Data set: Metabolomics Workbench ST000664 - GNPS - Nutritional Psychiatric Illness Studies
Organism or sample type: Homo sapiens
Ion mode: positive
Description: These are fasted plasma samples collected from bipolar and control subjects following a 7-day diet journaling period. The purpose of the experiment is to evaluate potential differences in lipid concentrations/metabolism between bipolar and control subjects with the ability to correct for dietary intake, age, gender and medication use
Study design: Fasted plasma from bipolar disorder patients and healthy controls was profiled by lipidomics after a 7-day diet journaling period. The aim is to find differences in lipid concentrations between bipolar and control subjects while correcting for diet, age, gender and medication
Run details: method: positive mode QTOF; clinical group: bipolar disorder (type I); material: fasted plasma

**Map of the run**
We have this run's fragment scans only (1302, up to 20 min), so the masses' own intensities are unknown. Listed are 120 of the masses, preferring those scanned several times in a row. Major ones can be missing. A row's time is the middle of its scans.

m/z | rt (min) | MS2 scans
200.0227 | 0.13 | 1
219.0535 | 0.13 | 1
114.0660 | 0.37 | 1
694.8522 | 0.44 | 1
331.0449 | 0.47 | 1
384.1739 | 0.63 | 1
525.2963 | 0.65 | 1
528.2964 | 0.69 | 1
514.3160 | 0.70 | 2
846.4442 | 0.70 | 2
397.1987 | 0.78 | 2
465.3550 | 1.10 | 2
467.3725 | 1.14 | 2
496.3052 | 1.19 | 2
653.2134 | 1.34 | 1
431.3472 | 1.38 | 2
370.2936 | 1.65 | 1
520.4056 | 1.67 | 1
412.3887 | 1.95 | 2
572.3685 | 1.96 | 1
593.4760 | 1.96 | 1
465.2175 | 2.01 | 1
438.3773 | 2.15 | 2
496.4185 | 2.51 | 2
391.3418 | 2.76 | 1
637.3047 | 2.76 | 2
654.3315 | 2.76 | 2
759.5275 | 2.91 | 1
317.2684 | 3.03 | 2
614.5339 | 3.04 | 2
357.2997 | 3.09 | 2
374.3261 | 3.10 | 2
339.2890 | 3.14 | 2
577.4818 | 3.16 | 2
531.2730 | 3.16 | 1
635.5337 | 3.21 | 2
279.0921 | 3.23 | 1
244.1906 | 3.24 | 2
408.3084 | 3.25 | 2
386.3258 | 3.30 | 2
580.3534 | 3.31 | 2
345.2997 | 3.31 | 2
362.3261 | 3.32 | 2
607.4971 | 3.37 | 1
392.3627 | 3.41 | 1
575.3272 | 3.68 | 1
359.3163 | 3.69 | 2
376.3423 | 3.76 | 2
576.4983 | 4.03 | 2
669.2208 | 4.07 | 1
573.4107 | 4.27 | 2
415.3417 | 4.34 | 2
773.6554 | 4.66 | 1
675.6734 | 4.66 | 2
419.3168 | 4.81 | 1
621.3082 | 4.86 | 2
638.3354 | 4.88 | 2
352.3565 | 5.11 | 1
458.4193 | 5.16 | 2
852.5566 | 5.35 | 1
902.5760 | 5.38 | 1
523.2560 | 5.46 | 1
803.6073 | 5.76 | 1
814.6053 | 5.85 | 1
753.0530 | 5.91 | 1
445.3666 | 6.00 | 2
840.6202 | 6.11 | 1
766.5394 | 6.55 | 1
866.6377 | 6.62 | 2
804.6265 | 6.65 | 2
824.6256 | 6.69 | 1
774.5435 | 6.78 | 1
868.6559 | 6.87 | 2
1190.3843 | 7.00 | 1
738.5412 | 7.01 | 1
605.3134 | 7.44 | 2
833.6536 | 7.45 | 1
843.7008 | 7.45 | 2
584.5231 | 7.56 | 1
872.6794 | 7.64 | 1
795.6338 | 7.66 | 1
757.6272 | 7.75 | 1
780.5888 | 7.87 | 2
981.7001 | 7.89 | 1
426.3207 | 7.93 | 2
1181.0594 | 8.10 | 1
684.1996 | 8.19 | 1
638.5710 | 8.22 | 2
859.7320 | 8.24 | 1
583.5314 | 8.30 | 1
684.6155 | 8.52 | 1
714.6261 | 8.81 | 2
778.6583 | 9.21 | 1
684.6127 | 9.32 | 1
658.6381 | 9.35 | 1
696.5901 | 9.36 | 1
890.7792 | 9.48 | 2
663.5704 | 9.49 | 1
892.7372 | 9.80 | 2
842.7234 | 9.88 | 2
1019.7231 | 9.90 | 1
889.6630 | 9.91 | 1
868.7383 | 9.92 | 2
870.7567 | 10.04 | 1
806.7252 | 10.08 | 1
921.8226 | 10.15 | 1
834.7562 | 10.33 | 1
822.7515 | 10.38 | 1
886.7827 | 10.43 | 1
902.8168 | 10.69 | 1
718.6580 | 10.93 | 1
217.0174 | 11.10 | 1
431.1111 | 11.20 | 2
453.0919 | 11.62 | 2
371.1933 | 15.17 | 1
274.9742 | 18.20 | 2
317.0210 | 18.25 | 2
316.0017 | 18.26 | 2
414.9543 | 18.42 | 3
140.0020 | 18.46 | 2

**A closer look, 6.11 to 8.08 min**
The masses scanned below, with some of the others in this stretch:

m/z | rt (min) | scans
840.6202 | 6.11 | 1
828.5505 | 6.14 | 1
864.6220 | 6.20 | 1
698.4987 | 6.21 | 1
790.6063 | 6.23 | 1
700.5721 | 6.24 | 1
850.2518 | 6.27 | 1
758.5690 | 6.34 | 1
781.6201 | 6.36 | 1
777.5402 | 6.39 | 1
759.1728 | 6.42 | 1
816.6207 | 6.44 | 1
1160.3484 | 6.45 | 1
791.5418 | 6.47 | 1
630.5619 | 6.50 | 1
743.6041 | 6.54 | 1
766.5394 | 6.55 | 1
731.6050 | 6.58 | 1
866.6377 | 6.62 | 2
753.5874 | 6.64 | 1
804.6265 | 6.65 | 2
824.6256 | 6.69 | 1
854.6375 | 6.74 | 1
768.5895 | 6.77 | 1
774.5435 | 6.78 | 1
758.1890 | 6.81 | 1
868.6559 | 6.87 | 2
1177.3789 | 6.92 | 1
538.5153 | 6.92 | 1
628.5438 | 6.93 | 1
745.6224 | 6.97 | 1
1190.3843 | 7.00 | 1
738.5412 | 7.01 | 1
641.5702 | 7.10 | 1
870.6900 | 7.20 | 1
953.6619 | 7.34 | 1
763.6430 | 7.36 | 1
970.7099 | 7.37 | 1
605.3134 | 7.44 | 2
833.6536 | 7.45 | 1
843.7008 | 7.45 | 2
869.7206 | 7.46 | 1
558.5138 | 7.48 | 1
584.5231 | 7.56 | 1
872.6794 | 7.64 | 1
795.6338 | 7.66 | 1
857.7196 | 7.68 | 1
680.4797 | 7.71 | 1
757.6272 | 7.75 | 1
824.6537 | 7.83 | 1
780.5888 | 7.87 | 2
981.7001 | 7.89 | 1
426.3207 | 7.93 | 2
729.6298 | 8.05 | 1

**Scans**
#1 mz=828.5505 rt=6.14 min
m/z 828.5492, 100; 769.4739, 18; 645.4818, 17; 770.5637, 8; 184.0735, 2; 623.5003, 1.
C46H80NNaO8P+; most likely C46H80NO8P as [M+Na]+. No structure assigned. (p = 0.92). Class: Glycerophospholipids.
Assigned peaks:
  m/z 769.4739 C43H71NaO8P+ (loss of C3H9N)
  m/z 828.5492 C46H80NNaO8P+ (precursor)

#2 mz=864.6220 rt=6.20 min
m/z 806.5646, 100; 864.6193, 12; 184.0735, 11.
Best ion formula, uncertain: C46H90NO11S+. (p = 0.53)

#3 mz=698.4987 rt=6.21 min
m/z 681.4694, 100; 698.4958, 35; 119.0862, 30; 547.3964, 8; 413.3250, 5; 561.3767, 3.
Best ion formula, uncertain: C42H68NO7+. (p = 0.58).
Structure candidates for C42H64O7 [M+NH4]+, most likely first:
  CCCCCCCCCCCCCCCCCC(=O)OCC(O)C1OC(c2ccc(C)c(C)c2)OC2COC(c3ccc(C)c(C)c3)OC21 (14%)
  something else (86%)
Assigned peaks:
  m/z 119.0862 C9H11+
  m/z 413.3250 C24H45O5+
  m/z 547.3964 C33H55O6+
  m/z 681.4694 C42H65O7+ (loss of NH3)
  m/z 698.4958 C42H68NO7+ (precursor)

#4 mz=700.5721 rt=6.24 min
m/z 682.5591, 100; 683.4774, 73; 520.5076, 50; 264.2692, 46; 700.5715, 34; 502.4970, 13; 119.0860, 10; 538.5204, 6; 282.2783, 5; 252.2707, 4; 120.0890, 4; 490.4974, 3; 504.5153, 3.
Fragments are those of a hexosylceramide. Mass fits HexCer 18:1;O2/16:0, C40H77NO8, as [M+H]+.
Assigned peaks:
  m/z 119.0860 C9H11+
  m/z 252.2707 C17H34N+
  m/z 264.2692 C18H34N+
  m/z 282.2783 C18H36NO+
  m/z 502.4970 C34H64NO+
  m/z 520.5076 C34H66NO2+
  m/z 538.5204 C34H68NO3+
  m/z 682.5591 C40H76NO7+ (loss of H2O)
  m/z 700.5715 C40H78NO8+ (precursor)

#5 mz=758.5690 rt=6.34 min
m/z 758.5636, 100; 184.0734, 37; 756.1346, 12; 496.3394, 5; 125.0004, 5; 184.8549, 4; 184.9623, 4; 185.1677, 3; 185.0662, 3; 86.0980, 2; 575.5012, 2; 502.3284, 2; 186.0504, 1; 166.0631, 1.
Lipid: PC 34:2 (C42H80NO8P, [M+H]+). Sum composition; the individual chains are not resolved.
Assigned peaks:
  m/z 125.0004 C2H6O4P+
  m/z 184.0734 C5H15NO4P+
  m/z 496.3394 C24H51NO7P+
  m/z 502.3284 C26H49NO6P+
  m/z 575.5012 C37H67O4+
  m/z 758.5636 C42H81NO8P+ (precursor)

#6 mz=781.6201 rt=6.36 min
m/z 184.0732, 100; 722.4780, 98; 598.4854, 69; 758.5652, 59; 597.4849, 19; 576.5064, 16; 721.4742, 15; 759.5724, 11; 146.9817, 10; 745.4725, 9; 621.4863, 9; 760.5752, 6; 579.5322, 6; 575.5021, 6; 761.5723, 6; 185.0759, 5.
Lipid SM 40:4;O2 (C45H85N2O6P, [M+H]+); chains and positions are not fixed.

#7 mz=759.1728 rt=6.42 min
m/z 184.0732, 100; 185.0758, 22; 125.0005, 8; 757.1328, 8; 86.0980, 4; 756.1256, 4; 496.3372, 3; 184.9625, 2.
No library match. Tentative formulas, best first: C43H32KN2O9+, score 0.11.

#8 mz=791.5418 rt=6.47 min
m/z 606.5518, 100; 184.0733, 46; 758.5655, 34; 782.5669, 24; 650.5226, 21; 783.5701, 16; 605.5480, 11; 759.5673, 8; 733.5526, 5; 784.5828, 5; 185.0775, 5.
Best ion formula, uncertain: C45H77NO8P+. What was isolated is the M+1 isotope of that ion.

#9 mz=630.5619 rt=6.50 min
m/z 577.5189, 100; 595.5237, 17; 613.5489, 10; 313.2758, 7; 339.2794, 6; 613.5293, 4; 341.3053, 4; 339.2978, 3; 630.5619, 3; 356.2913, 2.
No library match. Tentative formulas, best first: C37H76NO6+, score 0.16. Precursor loses H2O + NH3 to 595.5237.

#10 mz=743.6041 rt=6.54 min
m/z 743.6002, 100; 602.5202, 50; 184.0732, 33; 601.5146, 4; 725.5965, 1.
Level 3: SM 37:2;O2 | C42H83N2O6P | [M+H]+. Only the total of carbons and double bonds is known.
Assigned peaks:
  m/z 184.0732 C5H15NO4P+
  m/z 743.6002 C42H84N2O6P+ (precursor)

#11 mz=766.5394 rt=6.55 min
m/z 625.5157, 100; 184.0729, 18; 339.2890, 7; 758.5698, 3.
Composition C43H77NO8P+; not identified further.

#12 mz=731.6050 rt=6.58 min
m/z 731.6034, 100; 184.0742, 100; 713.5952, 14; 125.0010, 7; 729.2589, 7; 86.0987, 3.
Lipid: SM 36:1;O2 (C41H83N2O6P, [M+H]+).
Assigned peaks:
  m/z 125.0010 C2H6O4P+
  m/z 184.0742 C5H15NO4P+
  m/z 713.5952 C41H82N2O5P+ (loss of H2O)
  m/z 731.6034 C41H84N2O6P+ (precursor)

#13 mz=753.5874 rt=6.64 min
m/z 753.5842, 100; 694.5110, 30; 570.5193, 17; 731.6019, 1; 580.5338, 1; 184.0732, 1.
Elutes with scan 12, and the two masses fit one molecule, C41H83N2O6P, as [M+H]+ there and [M+Na]+ here. Likely the lipid SM 36:1;O2 (C41H83N2O6P, [M+Na]+). (p = 0.90).
Assigned peaks:
  m/z 694.5110 C38H74NNaO6P+ (loss of C3H9N)
  m/z 753.5842 C41H83N2NaO6P+ (precursor)

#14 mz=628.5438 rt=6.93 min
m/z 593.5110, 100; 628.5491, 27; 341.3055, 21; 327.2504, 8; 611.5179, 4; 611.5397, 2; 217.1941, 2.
Best ion formula, uncertain: C37H74NO6+.
Assigned peaks:
  m/z 341.3055 C21H41O3+
  m/z 593.5110 C37H69O5+ (loss of H2O + NH3)
  m/z 628.5491 C37H74NO6+ (precursor)

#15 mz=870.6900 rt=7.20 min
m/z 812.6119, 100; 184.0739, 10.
Tentatively the lipid PC 42:2 (C50H96NO8P, [M+H]+). (p = 0.68).
Assigned peaks:
  m/z 184.0739 C5H15NO4P+
  m/z 812.6119 C46H87NO8P+ (loss of C4H10)

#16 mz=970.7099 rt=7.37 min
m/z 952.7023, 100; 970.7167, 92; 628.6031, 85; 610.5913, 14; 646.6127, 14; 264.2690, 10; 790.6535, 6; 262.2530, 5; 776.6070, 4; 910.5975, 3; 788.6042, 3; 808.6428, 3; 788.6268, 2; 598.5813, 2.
Tentatively the lipid Hex2Cer 42:3;O2 (C54H99NO13, [M+H]+). (p = 0.58).
Assigned peaks:
  m/z 262.2530 C18H32N+
  m/z 264.2690 C18H34N+
  m/z 610.5913 C42H76NO+
  m/z 628.6031 C42H78NO2+
  m/z 646.6127 C42H80NO3+
  m/z 790.6535 C48H88NO7+
  m/z 952.7023 C54H98NO12+ (loss of H2O)
  m/z 970.7167 C54H100NO13+ (precursor)

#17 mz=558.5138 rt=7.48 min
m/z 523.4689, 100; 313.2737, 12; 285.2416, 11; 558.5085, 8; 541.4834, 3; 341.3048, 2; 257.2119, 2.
Best ion formula, uncertain: C33H68NO5+.
Assigned peaks:
  m/z 285.2416 C17H33O3+
  m/z 313.2737 C19H37O3+
  m/z 523.4689 C33H63O4+ (loss of H2O + NH3)
  m/z 558.5085 C33H68NO5+ (precursor)

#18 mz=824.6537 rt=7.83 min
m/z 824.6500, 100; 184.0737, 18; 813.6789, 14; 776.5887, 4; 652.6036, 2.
C48H91NO7P+; most likely C48H90NO7P as [M+H]+. No structure assigned. (p = 0.88).
Assigned peaks:
  m/z 184.0737 C5H15NO4P+
  m/z 652.6036 C44H78NO2+
  m/z 824.6500 C48H91NO7P+ (precursor)

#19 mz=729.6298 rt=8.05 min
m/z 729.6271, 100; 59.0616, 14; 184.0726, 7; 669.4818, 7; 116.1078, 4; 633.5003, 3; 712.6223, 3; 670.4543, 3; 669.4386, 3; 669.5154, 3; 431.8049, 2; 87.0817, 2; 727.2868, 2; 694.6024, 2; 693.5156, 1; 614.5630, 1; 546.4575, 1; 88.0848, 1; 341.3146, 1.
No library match. No confident formula. Low-mass fragments fit 87.0817 C5H11O+, 59.0616 C2H7N2+.

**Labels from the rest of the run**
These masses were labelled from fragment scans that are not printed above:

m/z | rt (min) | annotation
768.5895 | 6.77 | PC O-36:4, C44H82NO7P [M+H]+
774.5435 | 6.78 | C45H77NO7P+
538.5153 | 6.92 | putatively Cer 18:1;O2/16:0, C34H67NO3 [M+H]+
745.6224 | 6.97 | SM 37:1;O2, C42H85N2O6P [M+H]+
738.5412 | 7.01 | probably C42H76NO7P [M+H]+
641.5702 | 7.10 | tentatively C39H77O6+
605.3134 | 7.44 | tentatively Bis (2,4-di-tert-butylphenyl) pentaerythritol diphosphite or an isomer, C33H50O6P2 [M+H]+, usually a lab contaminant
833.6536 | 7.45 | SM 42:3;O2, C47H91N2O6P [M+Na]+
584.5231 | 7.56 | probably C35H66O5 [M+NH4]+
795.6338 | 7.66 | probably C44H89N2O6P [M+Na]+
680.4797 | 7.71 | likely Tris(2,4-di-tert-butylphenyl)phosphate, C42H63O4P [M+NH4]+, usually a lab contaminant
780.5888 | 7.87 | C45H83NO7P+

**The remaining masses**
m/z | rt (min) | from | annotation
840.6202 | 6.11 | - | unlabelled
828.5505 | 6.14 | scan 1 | probably C46H80NO8P [M+Na]+
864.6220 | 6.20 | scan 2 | tentatively C46H90NO11S+
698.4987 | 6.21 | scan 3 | tentatively C42H68NO7+
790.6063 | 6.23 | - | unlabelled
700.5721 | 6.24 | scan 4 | HexCer 18:1;O2/16:0, C40H77NO8 [M+H]+
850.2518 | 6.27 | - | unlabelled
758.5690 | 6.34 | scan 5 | PC 34:2, C42H80NO8P [M+H]+
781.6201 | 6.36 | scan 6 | likely SM 40:4;O2, C45H85N2O6P [M+H]+
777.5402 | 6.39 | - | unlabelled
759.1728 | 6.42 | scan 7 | unlabelled
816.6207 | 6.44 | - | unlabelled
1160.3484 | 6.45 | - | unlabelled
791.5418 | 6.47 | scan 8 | perhaps an isotope peak of C45H77NO8P+
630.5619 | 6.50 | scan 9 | unlabelled
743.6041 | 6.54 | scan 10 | SM 37:2;O2, C42H83N2O6P [M+H]+
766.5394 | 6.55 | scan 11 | probably C43H77NO8P+
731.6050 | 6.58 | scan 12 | SM 36:1;O2, C41H83N2O6P [M+H]+
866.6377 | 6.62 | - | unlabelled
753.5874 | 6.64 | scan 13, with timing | probably [M+Na]+ of the molecule that gives 731.6050 (SM 36:1;O2)
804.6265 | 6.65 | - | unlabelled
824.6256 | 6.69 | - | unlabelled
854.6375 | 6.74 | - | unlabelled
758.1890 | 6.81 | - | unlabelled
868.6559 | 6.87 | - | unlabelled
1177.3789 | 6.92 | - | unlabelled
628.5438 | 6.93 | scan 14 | tentatively C37H74NO6+
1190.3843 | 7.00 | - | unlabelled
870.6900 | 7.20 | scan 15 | tentatively PC 42:2, C50H96NO8P [M+H]+
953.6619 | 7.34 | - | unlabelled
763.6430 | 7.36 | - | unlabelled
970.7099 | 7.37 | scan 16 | tentatively Hex2Cer 42:3;O2, C54H99NO13 [M+H]+
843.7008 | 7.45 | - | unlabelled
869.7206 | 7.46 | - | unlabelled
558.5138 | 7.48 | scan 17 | tentatively C33H68NO5+
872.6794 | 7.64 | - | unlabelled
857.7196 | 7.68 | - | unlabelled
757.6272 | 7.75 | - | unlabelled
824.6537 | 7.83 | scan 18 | probably C48H90NO7P [M+H]+
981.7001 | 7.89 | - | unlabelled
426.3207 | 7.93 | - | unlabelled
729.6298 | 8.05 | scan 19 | unlabelled

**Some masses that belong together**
- At 6.58 min, 2 masses probably come from one molecule, SM 36:1;O2 (C41H83N2O6P): 731.6050 [M+H]+ and 753.5874 [M+Na]+.